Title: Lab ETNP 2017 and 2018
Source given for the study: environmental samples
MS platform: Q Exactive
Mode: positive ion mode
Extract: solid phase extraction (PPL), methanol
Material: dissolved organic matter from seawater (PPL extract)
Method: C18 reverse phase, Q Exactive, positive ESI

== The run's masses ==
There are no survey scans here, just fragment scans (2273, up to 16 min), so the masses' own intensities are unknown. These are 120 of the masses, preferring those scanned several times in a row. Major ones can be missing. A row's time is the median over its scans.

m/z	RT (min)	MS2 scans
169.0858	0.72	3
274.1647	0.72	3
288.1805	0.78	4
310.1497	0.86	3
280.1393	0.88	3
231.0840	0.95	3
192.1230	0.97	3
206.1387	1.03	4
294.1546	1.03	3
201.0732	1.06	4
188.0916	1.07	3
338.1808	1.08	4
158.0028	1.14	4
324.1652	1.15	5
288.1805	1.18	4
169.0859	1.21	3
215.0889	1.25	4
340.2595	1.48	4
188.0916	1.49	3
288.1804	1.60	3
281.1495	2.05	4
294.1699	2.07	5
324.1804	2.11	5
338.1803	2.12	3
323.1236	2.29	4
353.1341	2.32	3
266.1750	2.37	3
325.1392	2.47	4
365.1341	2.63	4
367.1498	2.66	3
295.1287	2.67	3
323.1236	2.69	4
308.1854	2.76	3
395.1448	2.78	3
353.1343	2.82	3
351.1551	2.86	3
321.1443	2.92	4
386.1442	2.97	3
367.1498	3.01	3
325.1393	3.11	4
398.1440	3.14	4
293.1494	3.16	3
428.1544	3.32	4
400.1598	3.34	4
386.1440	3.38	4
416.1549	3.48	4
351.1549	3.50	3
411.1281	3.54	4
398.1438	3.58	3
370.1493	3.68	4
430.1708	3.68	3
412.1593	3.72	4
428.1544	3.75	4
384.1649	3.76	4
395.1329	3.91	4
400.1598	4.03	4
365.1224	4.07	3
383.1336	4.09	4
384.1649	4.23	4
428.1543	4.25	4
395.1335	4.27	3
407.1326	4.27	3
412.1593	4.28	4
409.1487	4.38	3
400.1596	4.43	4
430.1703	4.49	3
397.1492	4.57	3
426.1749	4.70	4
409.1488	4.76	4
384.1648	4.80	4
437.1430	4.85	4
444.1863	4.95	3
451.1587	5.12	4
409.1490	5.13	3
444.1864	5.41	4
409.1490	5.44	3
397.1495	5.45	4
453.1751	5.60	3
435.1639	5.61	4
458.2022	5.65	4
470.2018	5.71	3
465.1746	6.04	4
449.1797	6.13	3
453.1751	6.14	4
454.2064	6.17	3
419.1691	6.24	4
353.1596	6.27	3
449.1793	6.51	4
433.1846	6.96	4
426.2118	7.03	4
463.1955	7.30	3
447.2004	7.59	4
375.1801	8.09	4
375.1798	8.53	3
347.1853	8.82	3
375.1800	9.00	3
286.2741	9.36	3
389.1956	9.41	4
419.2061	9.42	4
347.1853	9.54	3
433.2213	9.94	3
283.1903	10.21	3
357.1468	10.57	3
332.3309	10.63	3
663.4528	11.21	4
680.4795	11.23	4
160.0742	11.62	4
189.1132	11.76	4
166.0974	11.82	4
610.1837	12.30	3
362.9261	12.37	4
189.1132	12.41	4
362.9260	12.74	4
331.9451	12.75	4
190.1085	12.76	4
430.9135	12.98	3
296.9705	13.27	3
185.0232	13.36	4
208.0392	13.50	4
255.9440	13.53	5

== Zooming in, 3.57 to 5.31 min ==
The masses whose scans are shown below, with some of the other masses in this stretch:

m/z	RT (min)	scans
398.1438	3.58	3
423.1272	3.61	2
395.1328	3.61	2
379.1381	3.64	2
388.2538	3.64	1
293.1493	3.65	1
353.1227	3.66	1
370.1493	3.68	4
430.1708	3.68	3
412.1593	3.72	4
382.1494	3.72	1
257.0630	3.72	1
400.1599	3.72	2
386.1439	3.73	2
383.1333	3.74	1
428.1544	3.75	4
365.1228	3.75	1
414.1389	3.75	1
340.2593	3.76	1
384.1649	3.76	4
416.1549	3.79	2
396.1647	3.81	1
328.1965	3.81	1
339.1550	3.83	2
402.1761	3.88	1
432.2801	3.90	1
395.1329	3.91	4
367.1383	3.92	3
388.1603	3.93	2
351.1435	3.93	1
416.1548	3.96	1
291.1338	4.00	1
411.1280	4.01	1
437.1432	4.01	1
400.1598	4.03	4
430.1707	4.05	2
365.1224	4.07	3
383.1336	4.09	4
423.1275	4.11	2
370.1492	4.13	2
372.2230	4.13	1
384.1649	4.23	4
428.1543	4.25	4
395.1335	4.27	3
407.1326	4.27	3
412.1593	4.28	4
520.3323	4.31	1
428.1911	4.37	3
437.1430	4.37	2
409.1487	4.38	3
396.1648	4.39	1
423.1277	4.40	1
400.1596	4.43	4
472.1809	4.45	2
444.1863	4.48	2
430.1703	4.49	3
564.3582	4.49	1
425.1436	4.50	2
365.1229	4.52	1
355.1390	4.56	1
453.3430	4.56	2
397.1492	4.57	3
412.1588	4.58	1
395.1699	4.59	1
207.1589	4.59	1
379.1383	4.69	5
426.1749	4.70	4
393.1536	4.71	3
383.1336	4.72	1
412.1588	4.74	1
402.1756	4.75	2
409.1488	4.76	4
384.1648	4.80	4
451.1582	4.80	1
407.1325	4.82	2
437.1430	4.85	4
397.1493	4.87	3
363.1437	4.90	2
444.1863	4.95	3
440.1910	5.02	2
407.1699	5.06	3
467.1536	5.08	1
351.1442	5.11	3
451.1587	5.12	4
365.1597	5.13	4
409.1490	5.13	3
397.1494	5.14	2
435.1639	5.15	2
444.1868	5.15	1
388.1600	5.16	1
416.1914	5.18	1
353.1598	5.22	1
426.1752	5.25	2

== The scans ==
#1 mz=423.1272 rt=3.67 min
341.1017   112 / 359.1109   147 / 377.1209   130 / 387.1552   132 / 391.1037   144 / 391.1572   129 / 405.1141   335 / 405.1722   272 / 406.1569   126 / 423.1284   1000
Precursor loses CH2O2 to 377.1209, CH2O2 + H2O to 359.1109.

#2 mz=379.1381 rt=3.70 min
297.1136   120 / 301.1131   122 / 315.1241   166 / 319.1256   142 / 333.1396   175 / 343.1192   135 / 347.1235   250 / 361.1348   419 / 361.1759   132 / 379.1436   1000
Unknown.

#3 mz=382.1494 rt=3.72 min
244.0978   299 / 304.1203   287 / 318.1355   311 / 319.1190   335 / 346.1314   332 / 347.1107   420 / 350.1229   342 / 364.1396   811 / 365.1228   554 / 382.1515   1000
Precursor loses NH3 to 365.1228, H2O to 364.1396, CH4O to 350.1229. Best ion formula, uncertain: C18H24NO8+.

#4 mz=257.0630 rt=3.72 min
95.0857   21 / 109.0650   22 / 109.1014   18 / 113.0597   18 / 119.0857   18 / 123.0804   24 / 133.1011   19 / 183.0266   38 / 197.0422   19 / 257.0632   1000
Precursor loses C2H4O2 to 197.0422. Ion C9H14NaO7+, likely [M+Na]+ of C9H14O7; structure open. This ion alone may not settle the call.

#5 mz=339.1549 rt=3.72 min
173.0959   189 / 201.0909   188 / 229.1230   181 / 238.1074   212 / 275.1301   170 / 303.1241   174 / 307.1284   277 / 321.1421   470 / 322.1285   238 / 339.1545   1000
Precursor loses NH3 to 322.1285, CH4O to 307.1284. Best ion formula, uncertain: C16H23N2O6+.

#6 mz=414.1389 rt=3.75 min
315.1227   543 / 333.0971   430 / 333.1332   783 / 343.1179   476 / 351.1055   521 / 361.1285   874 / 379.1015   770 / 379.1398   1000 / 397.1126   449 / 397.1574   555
Precursor loses NH3 to 397.1126, H2O + NH3 to 379.1015. Composition C18H24NO10+; not identified further.

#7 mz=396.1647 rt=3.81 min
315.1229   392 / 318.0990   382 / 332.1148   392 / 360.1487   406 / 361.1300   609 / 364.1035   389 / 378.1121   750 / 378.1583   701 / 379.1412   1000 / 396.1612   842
Composition C19H26NO8+; not identified further. This scan alone may not settle the call.

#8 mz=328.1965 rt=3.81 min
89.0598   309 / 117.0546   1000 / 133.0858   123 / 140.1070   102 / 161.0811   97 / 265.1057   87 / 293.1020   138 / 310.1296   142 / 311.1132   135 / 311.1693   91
[M+NH4]+ of C13H26O8; a weak lead is COC(=O)COCCOCCOCCOCCOCCO or something close to it.
Chance of each structure for C13H26O8 [M+NH4]+:
  COC(=O)COCCOCCOCCOCCOCCO (0.24)
  other (0.76)

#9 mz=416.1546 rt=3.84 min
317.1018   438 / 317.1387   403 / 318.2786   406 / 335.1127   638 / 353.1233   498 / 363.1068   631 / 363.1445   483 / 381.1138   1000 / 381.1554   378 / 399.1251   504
Ion C18H26NO10+, likely [M+NH4]+ of C18H22O10; structure open.

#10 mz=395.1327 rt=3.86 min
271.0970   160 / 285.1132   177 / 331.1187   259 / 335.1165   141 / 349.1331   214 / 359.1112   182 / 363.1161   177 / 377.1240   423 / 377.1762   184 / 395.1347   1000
Precursor loses 2 H2O to 359.1112. Ion C19H23O9+, likely [M+H]+ of C19H22O9; structure open.

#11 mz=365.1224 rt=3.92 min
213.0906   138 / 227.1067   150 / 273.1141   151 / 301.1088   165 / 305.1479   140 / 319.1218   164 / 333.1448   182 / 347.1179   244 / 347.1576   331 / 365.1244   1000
Reads as calcium adduct ion (CaC16H25N2O3S+).

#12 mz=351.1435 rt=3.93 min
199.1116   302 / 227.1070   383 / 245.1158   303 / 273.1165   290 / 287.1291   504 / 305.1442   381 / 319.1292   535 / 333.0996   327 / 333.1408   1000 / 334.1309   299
Unassigned.

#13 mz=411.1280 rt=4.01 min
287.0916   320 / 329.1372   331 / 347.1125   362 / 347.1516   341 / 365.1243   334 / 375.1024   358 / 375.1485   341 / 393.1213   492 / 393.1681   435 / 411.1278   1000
Precursor loses CH2O2 + H2O to 347.1125. Fragment formulas: 365.1243 C18H21O8+, 347.1125 C18H19O7+, 287.0916 C16H15O5+. Best ion formula, uncertain: C19H23O10+.

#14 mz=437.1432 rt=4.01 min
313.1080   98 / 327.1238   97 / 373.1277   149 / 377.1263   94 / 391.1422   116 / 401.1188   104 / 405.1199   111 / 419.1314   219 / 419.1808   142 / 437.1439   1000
Precursor loses CH2O2 + H2O to 373.1277. Fragment formulas: 373.1277 C20H21O7+, 327.1238 C19H19O5+, 313.1080 C18H17O5+. Composition C21H25O10+; not identified further.

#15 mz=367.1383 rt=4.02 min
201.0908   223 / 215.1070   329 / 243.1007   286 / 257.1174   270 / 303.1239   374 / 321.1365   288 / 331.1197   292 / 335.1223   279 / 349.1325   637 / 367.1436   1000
No confident match or formula.

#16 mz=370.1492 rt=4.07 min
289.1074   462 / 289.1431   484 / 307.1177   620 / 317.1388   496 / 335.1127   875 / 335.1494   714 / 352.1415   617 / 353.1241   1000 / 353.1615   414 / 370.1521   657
Precursor loses NH3 to 353.1241, H2O + NH3 to 335.1127.

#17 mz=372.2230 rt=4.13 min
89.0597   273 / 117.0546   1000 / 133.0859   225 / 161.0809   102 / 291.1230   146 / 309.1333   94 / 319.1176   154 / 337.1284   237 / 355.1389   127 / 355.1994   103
[M+NH4]+ of C15H30O9; a weak lead is COC(=O)COCCOCCOCCOCCOCCOCCO or something close to it.
Chance of each structure for C15H30O9 [M+NH4]+:
  COC(=O)COCCOCCOCCOCCOCCOCCO (0.17)
  O=C(O)CCOCCOCCOCCOCCOCCOCCO (0.04)
  other (0.79)

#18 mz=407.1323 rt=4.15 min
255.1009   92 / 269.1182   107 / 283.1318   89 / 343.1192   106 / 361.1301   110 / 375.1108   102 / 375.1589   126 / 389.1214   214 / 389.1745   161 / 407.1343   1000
Precursor loses H2O to 389.1214. Best ion formula, uncertain: C20H23O9+. This scan alone may not settle the call.

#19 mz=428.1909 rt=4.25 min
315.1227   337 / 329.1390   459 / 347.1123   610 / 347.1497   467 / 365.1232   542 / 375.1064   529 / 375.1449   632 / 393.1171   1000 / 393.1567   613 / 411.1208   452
Fragment formulas: 375.1449 C20H23O7+, 365.1232 C18H21O8+, 347.1123 C18H19O7+. Ion C20H30NO9+, likely [M+NH4]+ of C20H26O9; structure open.

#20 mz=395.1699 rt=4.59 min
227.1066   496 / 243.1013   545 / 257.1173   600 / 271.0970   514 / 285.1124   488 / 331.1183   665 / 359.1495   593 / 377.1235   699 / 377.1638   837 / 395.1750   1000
Precursor loses 2 H2O to 359.1495. Ion C20H27O8+, likely [M+H]+ of C20H26O8; structure open.

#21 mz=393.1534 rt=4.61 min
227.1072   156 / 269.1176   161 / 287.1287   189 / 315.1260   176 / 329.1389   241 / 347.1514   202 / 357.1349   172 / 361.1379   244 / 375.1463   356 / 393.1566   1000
Precursor loses CH2O2 + H2O to 329.1389. Ion C20H25O8+, likely [M+H]+ of C20H24O8; structure open.

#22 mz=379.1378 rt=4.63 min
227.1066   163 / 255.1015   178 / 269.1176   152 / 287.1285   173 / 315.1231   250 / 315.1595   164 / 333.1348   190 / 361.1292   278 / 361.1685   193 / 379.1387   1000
Precursor loses CH2O2 + H2O to 315.1231. Best ion formula, uncertain: C19H23O8+.

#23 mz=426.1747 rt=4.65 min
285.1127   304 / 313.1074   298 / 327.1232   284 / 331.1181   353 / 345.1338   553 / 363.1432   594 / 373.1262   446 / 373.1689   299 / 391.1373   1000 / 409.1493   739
Precursor loses NH3 to 409.1493, H2O + NH3 to 391.1373. Ion C20H28NO9+, likely [M+NH4]+ of C20H24O9; structure open.

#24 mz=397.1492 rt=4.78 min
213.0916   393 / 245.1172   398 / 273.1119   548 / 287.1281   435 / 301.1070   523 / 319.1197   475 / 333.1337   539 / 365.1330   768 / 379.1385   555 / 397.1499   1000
Precursor loses H2O to 379.1385, CH2O2 + H2O to 333.1337. Ion C19H25O9+, likely [M+H]+ of C19H24O9; structure open.

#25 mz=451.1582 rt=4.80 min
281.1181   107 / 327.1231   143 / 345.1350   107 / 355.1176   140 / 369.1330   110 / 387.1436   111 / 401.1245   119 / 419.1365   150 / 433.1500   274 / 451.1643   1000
Likely metal adduct ion.

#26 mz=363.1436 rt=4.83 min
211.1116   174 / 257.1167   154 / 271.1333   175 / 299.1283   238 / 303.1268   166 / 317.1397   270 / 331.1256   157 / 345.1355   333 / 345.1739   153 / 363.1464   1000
Precursor loses CH2O2 + H2O to 299.1283.

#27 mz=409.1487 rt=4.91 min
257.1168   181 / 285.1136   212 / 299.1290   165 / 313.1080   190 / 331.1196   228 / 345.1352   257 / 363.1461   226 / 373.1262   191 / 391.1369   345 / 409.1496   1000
This mass peaks at the same time as that of scan 23, and together they fit one molecule, C20H24O9, as [M+NH4]+ there and [M+H]+ here. So this ion is probably C20H25O9+.

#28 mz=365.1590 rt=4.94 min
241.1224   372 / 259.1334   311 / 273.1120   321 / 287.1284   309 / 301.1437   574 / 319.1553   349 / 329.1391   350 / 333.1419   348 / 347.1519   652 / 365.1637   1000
Precursor loses 2 H2O to 329.1391, CH2O2 + H2O to 301.1437.

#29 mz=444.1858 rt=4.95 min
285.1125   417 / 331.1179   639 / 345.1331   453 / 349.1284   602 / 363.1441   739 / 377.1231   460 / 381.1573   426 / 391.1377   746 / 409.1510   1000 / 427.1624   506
Peaks explained: 391.1377 C20H23O8+, 363.1441 C19H23O7+, 349.1284 C18H21O7+, 331.1179 C18H19O6+. Ion C20H30NO10+, likely [M+NH4]+ of C20H26O10; structure open.

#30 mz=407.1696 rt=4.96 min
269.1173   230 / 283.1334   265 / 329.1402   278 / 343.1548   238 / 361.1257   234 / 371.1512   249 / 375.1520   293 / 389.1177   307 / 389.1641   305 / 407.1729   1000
Precursor loses CH2O2 + H2O to 343.1548. Fragment formulas: 343.1548 C20H23O5+, 283.1334 C18H19O3+. Ion C21H27O8+, likely [M+H]+ of C21H26O8; structure open.
Chance of each structure for C21H26O8 [M+H]+:
  Ailantinol A, COC(=O)C(C)C1CC(=O)OC2CC3C(C)=CC(=O)C(O)C3(C)C3C(=O)OCC213 (0.29)
  other (0.71)

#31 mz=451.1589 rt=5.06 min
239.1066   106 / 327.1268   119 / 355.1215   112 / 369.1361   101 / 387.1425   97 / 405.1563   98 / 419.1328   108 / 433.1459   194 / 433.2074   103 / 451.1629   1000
Likely metal adduct ion.

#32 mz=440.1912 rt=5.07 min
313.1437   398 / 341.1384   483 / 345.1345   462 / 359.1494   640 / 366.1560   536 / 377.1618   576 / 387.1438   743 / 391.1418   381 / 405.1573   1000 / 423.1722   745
Composition C21H30NO9+; not identified further.

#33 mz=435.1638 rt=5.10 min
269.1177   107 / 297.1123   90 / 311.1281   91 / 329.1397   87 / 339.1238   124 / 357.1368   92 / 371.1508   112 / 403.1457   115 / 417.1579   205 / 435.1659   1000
Best ion formula, uncertain: C22H27O9+.

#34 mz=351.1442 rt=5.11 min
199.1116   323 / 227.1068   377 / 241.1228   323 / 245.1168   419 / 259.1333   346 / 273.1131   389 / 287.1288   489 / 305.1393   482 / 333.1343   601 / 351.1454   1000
Precursor loses H2O to 333.1343, CH2O2 to 305.1393, CH2O2 + H2O to 287.1288. Ion C18H23O7+, likely [M+H]+ of C18H22O7; structure open.

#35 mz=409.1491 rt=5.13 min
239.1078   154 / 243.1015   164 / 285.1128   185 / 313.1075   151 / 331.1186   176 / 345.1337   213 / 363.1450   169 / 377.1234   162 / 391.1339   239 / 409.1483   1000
Precursor loses CH4O to 377.1234, CH2O2 to 363.1450, CH2O2 + H2O to 345.1337. Ion C20H25O9+, likely [M+H]+ of C20H24O9; structure open.

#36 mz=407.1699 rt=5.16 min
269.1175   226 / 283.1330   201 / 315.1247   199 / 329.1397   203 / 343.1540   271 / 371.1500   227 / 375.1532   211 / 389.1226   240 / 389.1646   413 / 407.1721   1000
Precursor loses 2 H2O to 371.1500, CH2O2 + H2O to 343.1540. Ion C21H27O8+, likely [M+H]+ of C21H26O8; structure open.

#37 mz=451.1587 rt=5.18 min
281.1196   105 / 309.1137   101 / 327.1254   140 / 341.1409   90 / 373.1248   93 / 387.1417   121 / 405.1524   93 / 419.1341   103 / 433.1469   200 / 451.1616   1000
Precursor loses CH2O2 to 405.1524. Composition C22H27O10+; not identified further. This scan alone may not settle the call.

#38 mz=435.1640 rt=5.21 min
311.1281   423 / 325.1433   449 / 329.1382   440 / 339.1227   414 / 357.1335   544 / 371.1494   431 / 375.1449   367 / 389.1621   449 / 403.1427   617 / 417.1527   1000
Precursor loses H2O to 417.1527, CH2O2 + H2O to 371.1494.

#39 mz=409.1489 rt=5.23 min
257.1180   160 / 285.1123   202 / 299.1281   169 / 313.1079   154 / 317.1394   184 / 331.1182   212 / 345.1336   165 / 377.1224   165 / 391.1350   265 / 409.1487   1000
Precursor loses CH4O to 377.1224, CH2O2 + H2O to 345.1336. Fragment formulas: 331.1182 C18H19O6+, 285.1123 C17H17O4+. Ion C20H25O9+, likely [M+H]+ of C20H24O9; structure open.

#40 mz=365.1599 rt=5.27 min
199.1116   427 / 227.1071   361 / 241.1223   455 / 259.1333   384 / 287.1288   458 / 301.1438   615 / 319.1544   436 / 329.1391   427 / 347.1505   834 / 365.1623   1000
Precursor loses H2O to 347.1505, 2 H2O to 329.1391, CH2O2 to 319.1544, CH2O2 + H2O to 301.1438. Ranked ion formulas (unconfirmed): C14H30NaO7S+ 0.58; C20H21N4O3+ 0.30. If right, neutral C14H30O7S, [M+Na]+.

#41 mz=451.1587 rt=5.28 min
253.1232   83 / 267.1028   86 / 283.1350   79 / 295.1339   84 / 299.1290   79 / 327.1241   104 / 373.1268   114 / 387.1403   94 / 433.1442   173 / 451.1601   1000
Likely metal adduct ion.

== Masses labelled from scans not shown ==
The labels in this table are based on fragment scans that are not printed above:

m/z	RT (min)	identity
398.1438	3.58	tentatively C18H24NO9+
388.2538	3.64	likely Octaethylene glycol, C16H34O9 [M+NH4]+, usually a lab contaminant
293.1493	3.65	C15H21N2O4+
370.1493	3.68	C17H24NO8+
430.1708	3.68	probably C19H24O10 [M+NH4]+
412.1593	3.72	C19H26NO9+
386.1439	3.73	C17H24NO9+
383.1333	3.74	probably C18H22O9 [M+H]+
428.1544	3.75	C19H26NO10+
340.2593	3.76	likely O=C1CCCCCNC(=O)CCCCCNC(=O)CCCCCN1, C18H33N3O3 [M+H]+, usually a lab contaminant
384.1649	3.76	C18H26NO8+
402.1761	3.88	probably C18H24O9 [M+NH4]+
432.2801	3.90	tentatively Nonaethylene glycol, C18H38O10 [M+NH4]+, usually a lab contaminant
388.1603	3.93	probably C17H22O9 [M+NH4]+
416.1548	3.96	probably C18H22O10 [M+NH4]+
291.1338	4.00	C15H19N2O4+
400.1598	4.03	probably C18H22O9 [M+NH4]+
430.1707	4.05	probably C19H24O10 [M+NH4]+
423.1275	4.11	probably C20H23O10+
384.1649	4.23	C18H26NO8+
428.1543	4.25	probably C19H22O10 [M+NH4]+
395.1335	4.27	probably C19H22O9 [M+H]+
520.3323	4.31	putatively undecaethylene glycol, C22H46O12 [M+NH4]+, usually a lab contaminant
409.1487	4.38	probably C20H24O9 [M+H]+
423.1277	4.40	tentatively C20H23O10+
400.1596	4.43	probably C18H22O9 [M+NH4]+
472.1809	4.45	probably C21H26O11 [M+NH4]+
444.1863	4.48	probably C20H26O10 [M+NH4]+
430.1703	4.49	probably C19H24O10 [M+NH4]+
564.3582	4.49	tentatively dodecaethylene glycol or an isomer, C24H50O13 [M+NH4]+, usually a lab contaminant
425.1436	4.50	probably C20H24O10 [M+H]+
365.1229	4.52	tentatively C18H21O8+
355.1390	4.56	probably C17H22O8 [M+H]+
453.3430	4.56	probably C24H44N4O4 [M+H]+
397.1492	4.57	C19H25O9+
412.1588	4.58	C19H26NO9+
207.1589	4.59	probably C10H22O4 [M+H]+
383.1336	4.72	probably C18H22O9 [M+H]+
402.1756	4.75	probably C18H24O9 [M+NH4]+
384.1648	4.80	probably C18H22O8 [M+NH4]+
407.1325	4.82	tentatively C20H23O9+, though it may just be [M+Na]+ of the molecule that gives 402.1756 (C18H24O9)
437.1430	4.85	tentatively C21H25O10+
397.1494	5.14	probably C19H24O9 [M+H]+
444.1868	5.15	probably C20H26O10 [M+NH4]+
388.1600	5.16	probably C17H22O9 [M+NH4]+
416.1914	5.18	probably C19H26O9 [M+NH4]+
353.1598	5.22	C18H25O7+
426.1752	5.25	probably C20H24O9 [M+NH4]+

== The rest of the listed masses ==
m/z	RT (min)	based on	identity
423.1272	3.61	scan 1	unlabelled
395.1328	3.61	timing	probably [M+H-H2O]+ of the molecule that gives 430.1708 (C19H24O10)
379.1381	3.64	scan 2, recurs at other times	unlabelled (perhaps background, or a peak's tail)
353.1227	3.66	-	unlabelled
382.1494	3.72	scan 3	tentatively C18H24NO8+
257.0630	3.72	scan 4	probably C9H14O7 [M+Na]+
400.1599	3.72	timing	probably [M+NH4]+ of the molecule that gives 383.1333 (C18H22O9)
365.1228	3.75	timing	probably [M+H-H2O]+ of the molecule that gives 383.1333 (C18H22O9)
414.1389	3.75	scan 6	C18H24NO10+
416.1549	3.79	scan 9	probably C18H22O10 [M+NH4]+
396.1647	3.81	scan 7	probably C19H26NO8+
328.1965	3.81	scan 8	tentatively COC(=O)COCCOCCOCCOCCOCCO or an isomer, C13H26O8 [M+NH4]+, usually a lab contaminant
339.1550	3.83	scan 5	tentatively C16H23N2O6+
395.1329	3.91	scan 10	probably C19H22O9 [M+H]+
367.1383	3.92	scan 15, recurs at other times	unlabelled (perhaps background, or a peak's tail)
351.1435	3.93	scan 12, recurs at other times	unlabelled (perhaps background, or a peak's tail)
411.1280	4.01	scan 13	tentatively C19H23O10+
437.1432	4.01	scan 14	C21H25O10+
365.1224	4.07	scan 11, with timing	probably [M+H-H2O]+ of the molecule that gives 400.1598 (C18H22O9)
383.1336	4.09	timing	probably [M+H]+ of the molecule that gives 400.1598 (C18H22O9)
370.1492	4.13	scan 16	unlabelled
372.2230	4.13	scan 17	tentatively COC(=O)COCCOCCOCCOCCOCCOCCO or an isomer, C15H30O9 [M+NH4]+, usually a lab contaminant
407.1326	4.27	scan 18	tentatively C20H23O9+
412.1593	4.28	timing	probably [M+NH4]+ of the molecule that gives 395.1335 (C19H22O9)
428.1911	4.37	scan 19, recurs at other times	probably C20H26O9 [M+NH4]+ (perhaps background, or a peak's tail)
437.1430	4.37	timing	probably [M+H-H2O]+ of the molecule that gives 472.1809 (C21H26O11)
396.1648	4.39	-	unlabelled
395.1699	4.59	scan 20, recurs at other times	probably C20H26O8 [M+H]+ (perhaps background, or a peak's tail)
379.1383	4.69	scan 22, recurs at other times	tentatively C19H23O8+ (perhaps background, or a peak's tail)
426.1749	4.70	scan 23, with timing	probably [M+NH4]+ of the molecule that gives 409.1488 (C20H24O9)
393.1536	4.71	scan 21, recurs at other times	probably C20H24O8 [M+H]+ (perhaps background, or a peak's tail)
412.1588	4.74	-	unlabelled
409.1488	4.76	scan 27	probably C20H24O9 [M+H]+
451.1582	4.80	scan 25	probably a metal adduct ion
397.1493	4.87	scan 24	probably C19H24O9 [M+H]+
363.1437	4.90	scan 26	unlabelled
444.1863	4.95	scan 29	probably C20H26O10 [M+NH4]+
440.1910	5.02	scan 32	C21H30NO9+
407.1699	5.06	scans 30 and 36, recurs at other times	probably C21H26O8 [M+H]+ (perhaps background, or a peak's tail)
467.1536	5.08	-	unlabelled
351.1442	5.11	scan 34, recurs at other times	probably C18H22O7 [M+H]+ (perhaps background, or a peak's tail)
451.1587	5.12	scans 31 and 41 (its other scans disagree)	probably a metal adduct ion
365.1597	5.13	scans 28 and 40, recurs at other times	unlabelled (perhaps background, or a peak's tail)
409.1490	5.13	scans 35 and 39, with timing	probably [M+H-H2O]+ of the molecule that gives 444.1868 (C20H26O10)
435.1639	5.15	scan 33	tentatively C22H27O9+

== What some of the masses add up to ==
- At 3.68 min, 2 masses probably come from one molecule, C19H24O10: 430.1708 [M+NH4]+ and 395.1328 [M+H-H2O]+.
- At 3.74 min, 3 masses probably come from one molecule, C18H22O9: 383.1333 [M+H]+, 400.1599 [M+NH4]+ and 365.1228 [M+H-H2O]+.
- At 4.03 min, 3 masses probably come from one molecule, C18H22O9: 400.1598 [M+NH4]+, 383.1336 [M+H]+ and 365.1224 [M+H-H2O]+.
- At 4.27 min, 2 masses probably come from one molecule, C19H22O9: 395.1335 [M+H]+ and 412.1593 [M+NH4]+.
- At 4.45 min, 2 masses probably come from one molecule, C21H26O11: 472.1809 [M+NH4]+ and 437.1430 [M+H-H2O]+.
- At 4.76 min, 2 masses probably come from one molecule, C20H24O9: 409.1488 [M+H]+ and 426.1749 [M+NH4]+.
- At 5.15 min, 2 masses probably come from one molecule, C20H26O10: 444.1868 [M+NH4]+ and 409.1490 [M+H-H2O]+.